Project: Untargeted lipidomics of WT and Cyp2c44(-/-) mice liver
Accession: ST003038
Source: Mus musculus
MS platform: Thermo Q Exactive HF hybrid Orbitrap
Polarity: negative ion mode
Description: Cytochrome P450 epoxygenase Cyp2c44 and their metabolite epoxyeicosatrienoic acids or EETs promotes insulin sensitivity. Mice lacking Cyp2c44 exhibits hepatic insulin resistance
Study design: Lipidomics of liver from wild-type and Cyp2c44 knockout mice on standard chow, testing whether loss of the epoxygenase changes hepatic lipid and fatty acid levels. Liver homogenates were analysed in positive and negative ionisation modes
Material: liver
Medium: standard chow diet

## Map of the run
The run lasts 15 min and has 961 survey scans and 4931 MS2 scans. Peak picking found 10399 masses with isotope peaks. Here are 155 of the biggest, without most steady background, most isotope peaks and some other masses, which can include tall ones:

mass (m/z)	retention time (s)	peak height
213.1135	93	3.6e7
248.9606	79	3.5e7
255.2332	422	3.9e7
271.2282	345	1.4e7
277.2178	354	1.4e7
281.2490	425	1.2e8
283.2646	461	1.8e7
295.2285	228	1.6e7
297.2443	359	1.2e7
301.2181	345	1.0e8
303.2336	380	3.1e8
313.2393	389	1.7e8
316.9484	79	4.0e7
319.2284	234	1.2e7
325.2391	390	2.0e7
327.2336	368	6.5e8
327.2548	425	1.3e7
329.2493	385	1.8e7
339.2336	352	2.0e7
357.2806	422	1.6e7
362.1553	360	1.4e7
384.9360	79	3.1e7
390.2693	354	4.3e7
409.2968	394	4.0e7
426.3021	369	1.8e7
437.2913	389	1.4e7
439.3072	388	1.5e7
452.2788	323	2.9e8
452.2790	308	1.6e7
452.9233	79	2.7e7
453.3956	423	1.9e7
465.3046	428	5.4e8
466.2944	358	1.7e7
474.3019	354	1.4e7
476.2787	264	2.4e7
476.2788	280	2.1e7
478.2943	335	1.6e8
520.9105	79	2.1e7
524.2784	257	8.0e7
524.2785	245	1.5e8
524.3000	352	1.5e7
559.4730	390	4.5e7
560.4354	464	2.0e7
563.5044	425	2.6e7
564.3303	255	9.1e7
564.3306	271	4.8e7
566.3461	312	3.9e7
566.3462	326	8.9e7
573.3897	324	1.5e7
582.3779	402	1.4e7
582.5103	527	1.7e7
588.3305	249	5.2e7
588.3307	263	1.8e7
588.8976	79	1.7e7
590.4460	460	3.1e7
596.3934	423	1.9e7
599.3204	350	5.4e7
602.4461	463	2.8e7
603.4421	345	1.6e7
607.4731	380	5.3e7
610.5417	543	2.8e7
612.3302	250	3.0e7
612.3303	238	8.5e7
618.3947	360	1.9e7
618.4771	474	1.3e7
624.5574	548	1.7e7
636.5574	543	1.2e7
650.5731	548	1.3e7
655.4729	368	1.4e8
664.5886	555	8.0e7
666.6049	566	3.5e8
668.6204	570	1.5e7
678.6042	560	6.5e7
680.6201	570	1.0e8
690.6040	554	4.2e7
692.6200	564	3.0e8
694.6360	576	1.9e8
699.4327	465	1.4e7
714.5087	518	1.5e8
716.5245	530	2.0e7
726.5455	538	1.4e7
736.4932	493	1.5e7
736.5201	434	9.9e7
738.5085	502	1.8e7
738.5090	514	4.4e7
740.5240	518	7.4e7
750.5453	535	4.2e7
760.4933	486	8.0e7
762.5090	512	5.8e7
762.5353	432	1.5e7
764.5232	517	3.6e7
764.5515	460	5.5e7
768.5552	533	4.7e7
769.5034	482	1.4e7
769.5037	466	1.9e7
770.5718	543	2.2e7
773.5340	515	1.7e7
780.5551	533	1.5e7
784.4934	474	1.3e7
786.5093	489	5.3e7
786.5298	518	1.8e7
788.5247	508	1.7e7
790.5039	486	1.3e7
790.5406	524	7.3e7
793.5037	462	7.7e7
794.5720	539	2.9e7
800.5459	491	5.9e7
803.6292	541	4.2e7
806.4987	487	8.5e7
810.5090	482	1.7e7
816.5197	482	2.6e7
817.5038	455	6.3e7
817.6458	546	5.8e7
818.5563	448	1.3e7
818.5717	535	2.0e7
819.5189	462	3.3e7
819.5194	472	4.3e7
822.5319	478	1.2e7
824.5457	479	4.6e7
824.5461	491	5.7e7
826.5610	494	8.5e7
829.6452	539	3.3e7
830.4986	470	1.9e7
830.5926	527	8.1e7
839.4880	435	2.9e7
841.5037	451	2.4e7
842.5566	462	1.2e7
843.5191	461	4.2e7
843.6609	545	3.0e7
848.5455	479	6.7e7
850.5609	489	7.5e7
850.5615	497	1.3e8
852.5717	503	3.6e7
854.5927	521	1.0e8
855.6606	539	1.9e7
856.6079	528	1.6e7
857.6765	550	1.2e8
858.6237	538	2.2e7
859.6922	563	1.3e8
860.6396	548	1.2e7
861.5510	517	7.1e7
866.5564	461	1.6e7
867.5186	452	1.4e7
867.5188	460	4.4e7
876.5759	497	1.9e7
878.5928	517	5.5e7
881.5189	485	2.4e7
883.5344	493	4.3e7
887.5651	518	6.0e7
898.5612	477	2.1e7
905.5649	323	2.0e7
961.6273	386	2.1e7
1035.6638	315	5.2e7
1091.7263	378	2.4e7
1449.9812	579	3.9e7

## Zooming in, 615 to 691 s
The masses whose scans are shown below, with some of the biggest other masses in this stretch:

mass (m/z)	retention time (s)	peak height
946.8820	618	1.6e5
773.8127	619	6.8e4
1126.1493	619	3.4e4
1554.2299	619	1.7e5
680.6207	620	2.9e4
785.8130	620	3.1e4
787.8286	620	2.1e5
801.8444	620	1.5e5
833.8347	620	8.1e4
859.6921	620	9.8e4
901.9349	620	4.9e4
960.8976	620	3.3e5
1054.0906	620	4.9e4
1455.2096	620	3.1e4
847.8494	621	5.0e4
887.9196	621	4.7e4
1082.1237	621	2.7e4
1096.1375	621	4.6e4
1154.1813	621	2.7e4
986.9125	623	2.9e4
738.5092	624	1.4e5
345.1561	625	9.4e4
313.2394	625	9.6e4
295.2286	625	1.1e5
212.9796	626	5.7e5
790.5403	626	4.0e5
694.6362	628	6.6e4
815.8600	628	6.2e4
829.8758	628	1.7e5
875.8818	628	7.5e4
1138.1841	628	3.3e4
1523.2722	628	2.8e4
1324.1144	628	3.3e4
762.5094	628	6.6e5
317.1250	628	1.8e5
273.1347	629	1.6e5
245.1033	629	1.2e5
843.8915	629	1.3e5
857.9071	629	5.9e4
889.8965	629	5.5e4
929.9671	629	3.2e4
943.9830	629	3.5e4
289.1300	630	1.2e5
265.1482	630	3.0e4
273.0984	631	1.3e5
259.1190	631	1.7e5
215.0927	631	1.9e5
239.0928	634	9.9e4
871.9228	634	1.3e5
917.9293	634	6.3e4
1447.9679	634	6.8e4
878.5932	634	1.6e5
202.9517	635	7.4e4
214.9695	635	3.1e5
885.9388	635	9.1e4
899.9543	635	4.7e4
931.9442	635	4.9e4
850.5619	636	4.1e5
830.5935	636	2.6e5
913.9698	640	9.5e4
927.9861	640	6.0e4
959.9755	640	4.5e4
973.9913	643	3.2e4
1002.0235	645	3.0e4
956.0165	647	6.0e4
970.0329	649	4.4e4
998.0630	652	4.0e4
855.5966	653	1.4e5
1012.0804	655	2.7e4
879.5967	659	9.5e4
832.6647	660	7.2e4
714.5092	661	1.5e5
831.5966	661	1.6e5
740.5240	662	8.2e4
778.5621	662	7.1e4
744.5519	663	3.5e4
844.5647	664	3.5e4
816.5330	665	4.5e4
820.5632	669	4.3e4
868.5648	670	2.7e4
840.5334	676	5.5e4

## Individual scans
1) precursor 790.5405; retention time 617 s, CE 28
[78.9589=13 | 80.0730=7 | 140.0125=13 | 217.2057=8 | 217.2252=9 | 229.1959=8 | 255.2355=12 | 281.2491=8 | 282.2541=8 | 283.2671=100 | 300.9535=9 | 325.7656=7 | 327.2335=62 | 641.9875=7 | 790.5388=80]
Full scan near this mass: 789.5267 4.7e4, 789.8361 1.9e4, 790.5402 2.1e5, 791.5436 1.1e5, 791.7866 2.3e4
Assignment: Composition C45H77NO8P-; not identified further.

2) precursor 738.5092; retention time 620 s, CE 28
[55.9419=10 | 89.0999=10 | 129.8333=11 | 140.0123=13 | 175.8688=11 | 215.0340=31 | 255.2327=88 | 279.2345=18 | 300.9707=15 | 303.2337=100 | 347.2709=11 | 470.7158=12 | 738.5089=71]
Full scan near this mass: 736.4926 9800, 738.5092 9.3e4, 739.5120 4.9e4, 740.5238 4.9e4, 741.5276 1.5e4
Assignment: Lipid: PE 16:0_20:4 (C41H74NO8P, [M-H]-).
Assigned peaks: 738.5089 C41H73NO8P- (precursor) | 303.2337 C20H31O2- | 279.2345 C18H31O2- | 255.2327 C16H31O2- | 140.0123 C2H7NO4P-

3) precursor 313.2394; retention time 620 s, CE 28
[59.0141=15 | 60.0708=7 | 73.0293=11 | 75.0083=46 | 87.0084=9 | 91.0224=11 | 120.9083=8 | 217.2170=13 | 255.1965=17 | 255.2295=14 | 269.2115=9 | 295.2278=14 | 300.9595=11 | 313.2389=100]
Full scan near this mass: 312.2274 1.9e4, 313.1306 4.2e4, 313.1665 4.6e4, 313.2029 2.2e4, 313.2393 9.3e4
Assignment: Ion formula probably C18H33O4-. Estimated probability 0.57. The spectrum may be mixed.
Assigned peaks: 313.2389 C18H33O4- (precursor) | 295.2278 C18H31O3- | 255.1965 C15H27O3- | 217.2170 C13H29O2- | 87.0084 C3H3O3- | 75.0083 C2H3O3- | 73.0293 C3H5O2- | 59.0141 C2H3O2-

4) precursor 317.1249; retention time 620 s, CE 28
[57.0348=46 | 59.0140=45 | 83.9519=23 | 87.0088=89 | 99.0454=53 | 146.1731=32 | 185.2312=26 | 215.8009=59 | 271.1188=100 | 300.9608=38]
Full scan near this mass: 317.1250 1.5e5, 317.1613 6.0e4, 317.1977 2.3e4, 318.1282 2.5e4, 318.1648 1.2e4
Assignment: Ion formula probably C14H21O8-. Estimated probability 0.85.
Assigned peaks: 271.1188 C13H19O6- | 99.0454 C5H7O2- | 87.0088 C3H3O3- | 59.0140 C2H3O2- | 57.0348 C3H5O-

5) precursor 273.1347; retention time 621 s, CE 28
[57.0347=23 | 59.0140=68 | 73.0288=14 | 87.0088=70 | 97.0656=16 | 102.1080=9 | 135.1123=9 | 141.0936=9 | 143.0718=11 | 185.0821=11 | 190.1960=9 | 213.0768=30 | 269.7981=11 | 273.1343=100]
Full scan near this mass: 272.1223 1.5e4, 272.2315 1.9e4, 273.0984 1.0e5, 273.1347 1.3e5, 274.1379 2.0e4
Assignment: Composition C13H21O6-; not identified further. Estimated probability 1.00.
Assigned peaks: 273.1343 C13H21O6- (precursor) | 213.0768 C10H13O5- | 185.0821 C9H13O4- | 143.0718 C7H11O3- | 97.0656 C6H9O- | 87.0088 C3H3O3- | 73.0288 C3H5O2- | 59.0140 C2H3O2- | 57.0347 C3H5O-

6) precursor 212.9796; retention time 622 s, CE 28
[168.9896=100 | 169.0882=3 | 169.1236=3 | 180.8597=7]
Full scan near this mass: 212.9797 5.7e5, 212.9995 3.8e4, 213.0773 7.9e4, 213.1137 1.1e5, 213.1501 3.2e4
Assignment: [M-H]- of C4HF7O2; best candidate, uncertain: PFBA, O=C(O)C(F)(F)C(F)(F)C(F)(F)F. Estimated probability 0.58. Class: Alkyl halides.
Structure candidates for C4HF7O2 [M-H]-, most likely first: PFBA, O=C(O)C(F)(F)C(F)(F)C(F)(F)F: 58% | something else: 42%
Assigned peaks: 168.9896 C3F7-

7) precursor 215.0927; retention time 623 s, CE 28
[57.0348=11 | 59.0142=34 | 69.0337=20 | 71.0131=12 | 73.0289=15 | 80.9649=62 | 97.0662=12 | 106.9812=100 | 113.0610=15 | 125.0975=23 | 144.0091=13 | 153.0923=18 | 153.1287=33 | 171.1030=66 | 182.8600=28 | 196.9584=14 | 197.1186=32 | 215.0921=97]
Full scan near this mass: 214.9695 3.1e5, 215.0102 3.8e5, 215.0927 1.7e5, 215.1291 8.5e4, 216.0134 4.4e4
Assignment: Composition C10H15O5-; not identified further. The spectrum may be mixed.

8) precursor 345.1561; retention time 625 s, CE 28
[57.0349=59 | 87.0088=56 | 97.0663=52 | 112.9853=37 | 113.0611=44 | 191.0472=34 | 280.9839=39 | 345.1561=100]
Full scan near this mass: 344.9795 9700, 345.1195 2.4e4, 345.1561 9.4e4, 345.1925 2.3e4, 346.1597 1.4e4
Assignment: Ion formula probably C16H25O8-. A better scan would help confirm this. Estimated probability 0.84.
Assigned peaks: 345.1561 C16H25O8- (precursor) | 113.0611 C6H9O2- | 97.0663 C6H9O- | 87.0088 C3H3O3- | 57.0349 C3H5O-

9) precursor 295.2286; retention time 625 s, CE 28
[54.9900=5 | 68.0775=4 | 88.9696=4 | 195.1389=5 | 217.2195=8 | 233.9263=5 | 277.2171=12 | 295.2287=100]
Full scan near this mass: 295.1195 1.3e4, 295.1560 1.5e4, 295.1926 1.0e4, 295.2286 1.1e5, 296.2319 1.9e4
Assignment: Composition C18H31O3-; not identified further.

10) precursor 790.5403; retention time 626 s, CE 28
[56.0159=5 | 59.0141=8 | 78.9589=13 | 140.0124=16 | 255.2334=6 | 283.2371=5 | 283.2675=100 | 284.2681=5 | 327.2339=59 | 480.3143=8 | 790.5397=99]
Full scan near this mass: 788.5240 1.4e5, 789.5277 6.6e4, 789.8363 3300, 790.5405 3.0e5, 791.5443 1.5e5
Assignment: Composition C45H77NO8P-; not identified further.

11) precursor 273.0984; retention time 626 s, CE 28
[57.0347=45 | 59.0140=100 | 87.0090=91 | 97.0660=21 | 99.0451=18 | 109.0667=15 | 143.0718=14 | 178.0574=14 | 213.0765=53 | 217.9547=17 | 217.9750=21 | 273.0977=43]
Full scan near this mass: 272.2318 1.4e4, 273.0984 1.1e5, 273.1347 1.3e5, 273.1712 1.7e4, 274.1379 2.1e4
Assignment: Composition C12H17O7-; not identified further. Estimated probability 0.99.
Assigned peaks: 273.0977 C12H17O7- (precursor) | 213.0765 C10H13O5- | 143.0718 C7H11O3- | 109.0667 C7H9O- | 99.0451 C5H7O2- | 97.0660 C6H9O- | 87.0090 C3H3O3- | 59.0140 C2H3O2- | 57.0347 C3H5O-

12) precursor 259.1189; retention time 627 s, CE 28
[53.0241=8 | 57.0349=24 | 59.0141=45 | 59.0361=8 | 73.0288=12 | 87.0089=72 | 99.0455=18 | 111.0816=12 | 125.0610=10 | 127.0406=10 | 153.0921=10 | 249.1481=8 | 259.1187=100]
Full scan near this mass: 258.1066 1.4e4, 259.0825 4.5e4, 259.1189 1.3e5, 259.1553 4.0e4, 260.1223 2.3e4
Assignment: Composition C12H19O6-; not identified further. Estimated probability 1.00.
Assigned peaks: 259.1187 C12H19O6- (precursor) | 153.0921 C9H13O2- | 127.0406 C6H7O3- | 125.0610 C7H9O2- | 111.0816 C7H11O- | 99.0455 C5H7O2- | 87.0089 C3H3O3- | 73.0288 C3H5O2- | 59.0141 C2H3O2- | 57.0349 C3H5O-

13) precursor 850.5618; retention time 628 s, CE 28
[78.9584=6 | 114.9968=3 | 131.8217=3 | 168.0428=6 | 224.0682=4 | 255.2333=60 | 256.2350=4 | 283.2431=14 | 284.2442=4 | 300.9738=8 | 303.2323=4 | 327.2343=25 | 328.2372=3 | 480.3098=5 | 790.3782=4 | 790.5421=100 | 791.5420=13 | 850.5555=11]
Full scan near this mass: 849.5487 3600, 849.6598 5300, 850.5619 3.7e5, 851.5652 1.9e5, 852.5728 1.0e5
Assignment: PC 16:0_22:6, C46H80NO8P, [M+HCOO]-; phosphatidylcholine by its class-specific fragments.
Assigned peaks: 850.5555 C47H81NO10P- (precursor) | 790.5421 C45H77NO8P- | 480.3098 C23H47NO7P- | 327.2343 C22H31O2- | 283.2431 C21H31- | 255.2333 C16H31O2- | 168.0428 C4H11NO4P- | 78.9584 O3P-

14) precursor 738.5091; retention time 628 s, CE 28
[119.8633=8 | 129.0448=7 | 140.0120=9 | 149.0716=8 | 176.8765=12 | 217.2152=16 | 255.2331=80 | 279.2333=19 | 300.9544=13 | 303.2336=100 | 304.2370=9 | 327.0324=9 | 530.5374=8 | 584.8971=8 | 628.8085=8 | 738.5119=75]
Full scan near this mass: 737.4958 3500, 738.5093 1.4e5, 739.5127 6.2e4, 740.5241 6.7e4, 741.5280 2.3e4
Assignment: The fragments point to phosphatidylethanolamine: PE 16:0_20:4, C41H74NO8P, [M-H]-. Chain lengths come from the fragments; sn-positions and double-bond positions are open.
Assigned peaks: 738.5119 C41H73NO8P- (precursor) | 303.2336 C20H31O2- | 279.2333 C18H31O2- | 255.2331 C16H31O2- | 140.0120 C2H7NO4P-

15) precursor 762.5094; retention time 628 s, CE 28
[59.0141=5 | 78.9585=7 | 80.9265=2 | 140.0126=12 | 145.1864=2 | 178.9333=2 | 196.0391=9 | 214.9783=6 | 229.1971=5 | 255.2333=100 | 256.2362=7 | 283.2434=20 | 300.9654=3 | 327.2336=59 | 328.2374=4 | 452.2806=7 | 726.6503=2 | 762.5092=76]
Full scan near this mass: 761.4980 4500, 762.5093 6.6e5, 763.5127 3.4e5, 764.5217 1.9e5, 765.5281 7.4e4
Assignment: The fragments point to phosphatidylethanolamine: PE 16:0_22:6, C43H74NO8P, [M-H]-.
Assigned peaks: 762.5092 C43H73NO8P- (precursor) | 327.2336 C22H31O2- | 283.2434 C21H31- | 255.2333 C16H31O2- | 229.1971 C17H25- | 196.0391 C5H11NO5P- | 140.0126 C2H7NO4P- | 78.9585 O3P- | 59.0141 C2H3O2-

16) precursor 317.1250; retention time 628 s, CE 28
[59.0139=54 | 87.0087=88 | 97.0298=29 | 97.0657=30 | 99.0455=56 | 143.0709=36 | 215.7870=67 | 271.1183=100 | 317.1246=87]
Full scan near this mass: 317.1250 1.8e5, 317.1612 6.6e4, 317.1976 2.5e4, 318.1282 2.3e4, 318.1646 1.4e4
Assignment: Composition C14H21O8-; not identified further. Estimated probability 0.94.
Assigned peaks: 317.1246 C14H21O8- (precursor) | 271.1183 C13H19O6- | 143.0709 C7H11O3- | 99.0455 C5H7O2- | 97.0657 C6H9O- | 97.0298 C5H5O2- | 87.0087 C3H3O3- | 59.0139 C2H3O2-

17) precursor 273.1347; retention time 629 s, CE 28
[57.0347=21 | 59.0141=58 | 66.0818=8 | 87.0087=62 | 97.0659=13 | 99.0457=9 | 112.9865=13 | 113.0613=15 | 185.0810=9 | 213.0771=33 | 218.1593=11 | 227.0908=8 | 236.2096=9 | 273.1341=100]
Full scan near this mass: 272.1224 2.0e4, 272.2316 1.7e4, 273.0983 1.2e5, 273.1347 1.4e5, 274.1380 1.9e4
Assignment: Composition C13H21O6-; not identified further. Estimated probability 1.00.
Assigned peaks: 273.1341 C13H21O6- (precursor) | 213.0771 C10H13O5- | 113.0613 C6H9O2- | 99.0457 C5H7O2- | 97.0659 C6H9O- | 87.0087 C3H3O3- | 59.0141 C2H3O2- | 57.0347 C3H5O-

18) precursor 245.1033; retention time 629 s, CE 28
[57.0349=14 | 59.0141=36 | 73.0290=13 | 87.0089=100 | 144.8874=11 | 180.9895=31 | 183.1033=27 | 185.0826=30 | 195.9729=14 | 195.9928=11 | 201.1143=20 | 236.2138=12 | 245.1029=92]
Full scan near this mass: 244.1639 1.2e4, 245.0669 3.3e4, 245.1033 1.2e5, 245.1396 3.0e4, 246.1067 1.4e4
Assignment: Composition C11H17O6-; not identified further. Estimated probability 1.00.
Assigned peaks: 245.1029 C11H17O6- (precursor) | 201.1143 C10H17O4- | 185.0826 C9H13O4- | 183.1033 C10H15O3- | 87.0089 C3H3O3- | 73.0290 C3H5O2- | 59.0141 C2H3O2- | 57.0349 C3H5O-

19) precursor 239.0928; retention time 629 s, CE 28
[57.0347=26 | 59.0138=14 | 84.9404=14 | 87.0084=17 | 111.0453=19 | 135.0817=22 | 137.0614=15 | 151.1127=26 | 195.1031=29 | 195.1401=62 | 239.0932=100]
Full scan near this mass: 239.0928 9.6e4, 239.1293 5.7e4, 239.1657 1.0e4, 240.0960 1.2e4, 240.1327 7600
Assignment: Likely formula C12H16O5 ([M-H]-, ion C12H15O5-). Estimated probability 0.78.
Structure candidates for C12H16O5 [M-H]-, most likely first: CMPF, CCCc1oc(CCC(=O)O)c(C(=O)O)c1C: 30% | 3,4-dimethyl-5-carboxyethyl-2-furanpropanoic acid, Cc1c(CCC(=O)O)oc(CCC(=O)O)c1C: 4% | something else: 66%
Assigned peaks: 239.0932 C12H15O5- (precursor) | 195.1031 C11H15O3- | 151.1127 C10H15O- | 137.0614 C8H9O2- | 135.0817 C9H11O- | 111.0453 C6H7O2- | 87.0084 C3H3O3- | 59.0138 C2H3O2- | 57.0347 C3H5O-

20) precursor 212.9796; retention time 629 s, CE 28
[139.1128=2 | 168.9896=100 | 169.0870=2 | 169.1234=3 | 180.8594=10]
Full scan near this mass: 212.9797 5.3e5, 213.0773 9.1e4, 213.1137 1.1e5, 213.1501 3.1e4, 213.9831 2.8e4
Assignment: [M-H]- of C4HF7O2; best candidate, uncertain: PFBA, O=C(O)C(F)(F)C(F)(F)C(F)(F)F. Estimated probability 0.58. Class: Alkyl halides.
Structure candidates for C4HF7O2 [M-H]-, most likely first: PFBA, O=C(O)C(F)(F)C(F)(F)C(F)(F)F: 58% | something else: 42%
Assigned peaks: 168.9896 C3F7-

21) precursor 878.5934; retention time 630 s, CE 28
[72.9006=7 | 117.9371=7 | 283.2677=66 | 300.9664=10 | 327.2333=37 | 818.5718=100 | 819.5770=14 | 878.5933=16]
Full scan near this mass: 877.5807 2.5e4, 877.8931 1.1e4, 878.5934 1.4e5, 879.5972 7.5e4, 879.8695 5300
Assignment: Likely formula C48H84NO8P ([M+HCOO]-, ion C49H85NO10P-). Estimated probability 1.00. Class: Glycerophospholipids.
Assigned peaks: 878.5933 C49H85NO10P- (precursor) | 818.5718 C47H81NO8P- | 327.2333 C22H31O2-

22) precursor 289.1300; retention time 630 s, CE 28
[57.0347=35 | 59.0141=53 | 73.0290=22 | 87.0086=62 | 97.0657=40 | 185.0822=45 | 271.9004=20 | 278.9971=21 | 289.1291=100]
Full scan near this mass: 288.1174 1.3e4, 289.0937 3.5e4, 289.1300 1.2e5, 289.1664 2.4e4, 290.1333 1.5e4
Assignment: Ion formula probably C13H21O7-. Estimated probability 0.81.
Assigned peaks: 289.1291 C13H21O7- (precursor) | 185.0822 C9H13O4- | 97.0657 C6H9O- | 87.0086 C3H3O3- | 73.0290 C3H5O2- | 59.0141 C2H3O2- | 57.0347 C3H5O-

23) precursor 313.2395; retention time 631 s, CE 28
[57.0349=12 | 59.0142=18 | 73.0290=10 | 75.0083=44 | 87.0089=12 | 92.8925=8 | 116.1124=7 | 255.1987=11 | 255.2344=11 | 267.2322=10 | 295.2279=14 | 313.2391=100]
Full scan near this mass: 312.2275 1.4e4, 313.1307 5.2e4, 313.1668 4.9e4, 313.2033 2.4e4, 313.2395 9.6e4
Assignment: Ion formula probably C18H33O4-. Estimated probability 0.83. The spectrum may be mixed.
Assigned peaks: 313.2391 C18H33O4- (precursor) | 295.2279 C18H31O3- | 255.2344 C16H31O2- | 87.0089 C3H3O3- | 75.0083 C2H3O3- | 73.0290 C3H5O2- | 59.0142 C2H3O2- | 57.0349 C3H5O-

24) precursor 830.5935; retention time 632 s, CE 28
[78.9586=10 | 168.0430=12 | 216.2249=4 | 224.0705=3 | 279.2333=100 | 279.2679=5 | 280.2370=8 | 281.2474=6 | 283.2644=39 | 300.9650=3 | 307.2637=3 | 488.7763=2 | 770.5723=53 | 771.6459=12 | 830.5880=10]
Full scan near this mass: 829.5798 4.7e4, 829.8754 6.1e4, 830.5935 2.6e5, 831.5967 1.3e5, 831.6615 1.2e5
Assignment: Fragments are those of a phosphatidylcholine. Mass fits PC 18:0_18:2, C44H84NO8P, as [M+HCOO]-.
Assigned peaks: 830.5880 C45H85NO10P- (precursor) | 770.5723 C43H81NO8P- | 283.2644 C18H35O2- | 279.2333 C18H31O2- | 168.0430 C4H11NO4P- | 78.9586 O3P-

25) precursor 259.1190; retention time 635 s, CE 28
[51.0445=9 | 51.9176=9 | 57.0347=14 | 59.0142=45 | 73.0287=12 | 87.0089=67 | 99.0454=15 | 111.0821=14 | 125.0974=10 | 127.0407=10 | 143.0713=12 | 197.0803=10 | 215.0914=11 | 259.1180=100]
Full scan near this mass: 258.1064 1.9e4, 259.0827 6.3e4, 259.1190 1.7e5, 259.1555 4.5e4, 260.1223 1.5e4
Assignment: Composition C12H19O6-; not identified further. Estimated probability 1.00.
Assigned peaks: 259.1180 C12H19O6- (precursor) | 143.0713 C7H11O3- | 127.0407 C6H7O3- | 125.0974 C8H13O- | 111.0821 C7H11O- | 99.0454 C5H7O2- | 87.0089 C3H3O3- | 73.0287 C3H5O2- | 59.0142 C2H3O2- | 57.0347 C3H5O-

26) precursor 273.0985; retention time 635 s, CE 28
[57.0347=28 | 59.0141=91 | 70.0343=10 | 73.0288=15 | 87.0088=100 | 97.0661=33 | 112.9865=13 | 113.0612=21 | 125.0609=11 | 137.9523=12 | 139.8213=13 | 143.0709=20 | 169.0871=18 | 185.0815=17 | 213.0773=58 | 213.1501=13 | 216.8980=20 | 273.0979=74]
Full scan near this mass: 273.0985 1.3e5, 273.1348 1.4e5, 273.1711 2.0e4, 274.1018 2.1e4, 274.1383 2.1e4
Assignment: Composition C12H17O7-; not identified further. Estimated probability 0.99.
Assigned peaks: 273.0979 C12H17O7- (precursor) | 213.0773 C10H13O5- | 185.0815 C9H13O4- | 169.0871 C9H13O3- | 143.0709 C7H11O3- | 125.0609 C7H9O2- | 113.0612 C6H9O2- | 97.0661 C6H9O- | 87.0088 C3H3O3- | 73.0288 C3H5O2- | 59.0141 C2H3O2- | 57.0347 C3H5O-

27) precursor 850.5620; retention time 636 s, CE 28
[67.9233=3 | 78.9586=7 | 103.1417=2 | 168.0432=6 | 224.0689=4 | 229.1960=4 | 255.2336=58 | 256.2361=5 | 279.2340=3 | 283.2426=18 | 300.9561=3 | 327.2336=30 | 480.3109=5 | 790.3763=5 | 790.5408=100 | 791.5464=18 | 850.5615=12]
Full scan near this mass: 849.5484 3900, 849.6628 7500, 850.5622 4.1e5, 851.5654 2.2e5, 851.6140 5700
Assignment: phosphatidylcholine; PC 16:0_22:6; C46H80NO8P; [M+HCOO]-.
Assigned peaks: 850.5615 C47H81NO10P- (precursor) | 790.5408 C45H77NO8P- | 327.2336 C22H31O2- | 283.2426 C21H31- | 255.2336 C16H31O2- | 224.0689 C7H15NO5P- | 168.0432 C4H11NO4P- | 78.9586 O3P-

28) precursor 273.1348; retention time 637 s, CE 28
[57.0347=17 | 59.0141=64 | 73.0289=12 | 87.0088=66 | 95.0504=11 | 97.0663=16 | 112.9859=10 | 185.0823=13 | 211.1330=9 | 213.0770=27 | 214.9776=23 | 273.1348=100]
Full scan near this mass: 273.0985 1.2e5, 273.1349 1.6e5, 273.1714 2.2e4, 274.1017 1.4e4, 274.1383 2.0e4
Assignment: Composition C13H21O6-; not identified further. Estimated probability 1.00.
Assigned peaks: 273.1348 C13H21O6- (precursor) | 213.0770 C10H13O5- | 185.0823 C9H13O4- | 97.0663 C6H9O- | 95.0504 C6H7O- | 87.0088 C3H3O3- | 73.0289 C3H5O2- | 59.0141 C2H3O2- | 57.0347 C3H5O-

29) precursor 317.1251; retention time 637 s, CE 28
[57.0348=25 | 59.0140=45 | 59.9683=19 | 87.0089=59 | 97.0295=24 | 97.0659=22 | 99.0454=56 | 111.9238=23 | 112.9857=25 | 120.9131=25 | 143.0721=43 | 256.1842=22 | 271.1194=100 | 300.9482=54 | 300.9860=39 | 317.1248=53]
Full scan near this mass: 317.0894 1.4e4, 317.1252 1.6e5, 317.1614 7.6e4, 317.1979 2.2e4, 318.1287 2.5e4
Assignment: Composition C14H21O8-; not identified further. Estimated probability 0.99.
Assigned peaks: 317.1248 C14H21O8- (precursor) | 271.1194 C13H19O6- | 143.0721 C7H11O3- | 99.0454 C5H7O2- | 97.0659 C6H9O- | 97.0295 C5H5O2- | 87.0089 C3H3O3- | 59.0140 C2H3O2- | 57.0348 C3H5O-

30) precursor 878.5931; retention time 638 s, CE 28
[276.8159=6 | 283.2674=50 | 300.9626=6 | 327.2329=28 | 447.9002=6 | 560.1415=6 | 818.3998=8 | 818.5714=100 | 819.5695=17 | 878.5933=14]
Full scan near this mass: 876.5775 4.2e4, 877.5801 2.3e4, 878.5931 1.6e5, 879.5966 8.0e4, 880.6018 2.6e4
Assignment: Likely formula C48H84NO8P ([M+HCOO]-, ion C49H85NO10P-). Estimated probability 0.99.
Assigned peaks: 878.5933 C49H85NO10P- (precursor) | 818.5714 C47H81NO8P- | 327.2329 C22H31O2-

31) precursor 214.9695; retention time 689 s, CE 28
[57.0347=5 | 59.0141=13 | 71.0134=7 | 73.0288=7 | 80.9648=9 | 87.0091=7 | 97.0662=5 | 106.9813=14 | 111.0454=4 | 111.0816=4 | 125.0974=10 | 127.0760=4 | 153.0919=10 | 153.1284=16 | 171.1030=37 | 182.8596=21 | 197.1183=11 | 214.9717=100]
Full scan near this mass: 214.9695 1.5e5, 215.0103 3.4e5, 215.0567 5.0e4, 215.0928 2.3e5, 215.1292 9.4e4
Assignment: No annotation. The spectrum may be mixed.

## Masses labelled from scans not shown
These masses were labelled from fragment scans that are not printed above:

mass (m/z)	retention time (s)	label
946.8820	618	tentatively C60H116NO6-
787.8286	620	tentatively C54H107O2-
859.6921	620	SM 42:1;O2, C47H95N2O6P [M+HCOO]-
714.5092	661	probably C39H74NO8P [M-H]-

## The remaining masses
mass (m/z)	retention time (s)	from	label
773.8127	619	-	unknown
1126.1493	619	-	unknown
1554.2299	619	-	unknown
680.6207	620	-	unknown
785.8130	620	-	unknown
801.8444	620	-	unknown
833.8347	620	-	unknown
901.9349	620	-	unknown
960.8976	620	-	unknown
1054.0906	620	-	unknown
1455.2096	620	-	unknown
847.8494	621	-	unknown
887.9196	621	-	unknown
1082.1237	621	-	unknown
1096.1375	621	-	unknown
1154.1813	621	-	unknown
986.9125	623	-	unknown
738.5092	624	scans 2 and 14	PE 16:0_20:4, C41H74NO8P [M-H]-
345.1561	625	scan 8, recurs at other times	tentatively C16H25O8- (perhaps background, or a peak's tail)
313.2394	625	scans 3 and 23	tentatively C18H33O4- (the spectrum may be mixed)
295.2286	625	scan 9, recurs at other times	probably C18H31O3- (perhaps background, or a peak's tail)
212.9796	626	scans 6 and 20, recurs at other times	tentatively PFBA, C4HF7O2 [M-H]-, usually a lab contaminant (perhaps background, or a peak's tail)
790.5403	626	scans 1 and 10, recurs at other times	probably C45H77NO8P- (perhaps background, or a peak's tail)
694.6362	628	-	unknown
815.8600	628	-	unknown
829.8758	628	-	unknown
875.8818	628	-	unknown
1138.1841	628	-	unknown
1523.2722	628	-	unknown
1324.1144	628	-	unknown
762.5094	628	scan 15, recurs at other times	PE 16:0_22:6, C43H74NO8P [M-H]- (perhaps background, or a peak's tail)
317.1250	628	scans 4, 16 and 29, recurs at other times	tentatively C14H21O8- (perhaps background, or a peak's tail)
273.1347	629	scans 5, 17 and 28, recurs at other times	C13H21O6- (perhaps background, or a peak's tail)
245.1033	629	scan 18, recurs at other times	C11H17O6- (perhaps background, or a peak's tail)
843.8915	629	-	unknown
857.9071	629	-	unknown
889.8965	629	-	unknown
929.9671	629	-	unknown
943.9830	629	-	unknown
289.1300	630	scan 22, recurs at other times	tentatively C13H21O7- (perhaps background, or a peak's tail)
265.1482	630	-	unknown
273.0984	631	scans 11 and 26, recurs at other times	C12H17O7- (perhaps background, or a peak's tail)
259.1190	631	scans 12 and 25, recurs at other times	C12H19O6- (perhaps background, or a peak's tail)
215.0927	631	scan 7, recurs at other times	probably C10H15O5- (the spectrum may be mixed) (perhaps background, or a peak's tail)
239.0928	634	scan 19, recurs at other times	probably C12H16O5 [M-H]- (perhaps background, or a peak's tail)
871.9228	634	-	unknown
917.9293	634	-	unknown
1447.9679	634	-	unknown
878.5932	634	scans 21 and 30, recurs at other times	probably C48H84NO8P [M+HCOO]- (perhaps background, or a peak's tail)
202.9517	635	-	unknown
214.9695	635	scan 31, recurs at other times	unknown (perhaps background, or a peak's tail)
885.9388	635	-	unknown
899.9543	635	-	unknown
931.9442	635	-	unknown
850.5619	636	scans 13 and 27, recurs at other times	PC 16:0_22:6, C46H80NO8P [M+HCOO]- (perhaps background, or a peak's tail)
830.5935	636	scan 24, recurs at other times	PC 18:0_18:2, C44H84NO8P [M+HCOO]- (perhaps background, or a peak's tail)
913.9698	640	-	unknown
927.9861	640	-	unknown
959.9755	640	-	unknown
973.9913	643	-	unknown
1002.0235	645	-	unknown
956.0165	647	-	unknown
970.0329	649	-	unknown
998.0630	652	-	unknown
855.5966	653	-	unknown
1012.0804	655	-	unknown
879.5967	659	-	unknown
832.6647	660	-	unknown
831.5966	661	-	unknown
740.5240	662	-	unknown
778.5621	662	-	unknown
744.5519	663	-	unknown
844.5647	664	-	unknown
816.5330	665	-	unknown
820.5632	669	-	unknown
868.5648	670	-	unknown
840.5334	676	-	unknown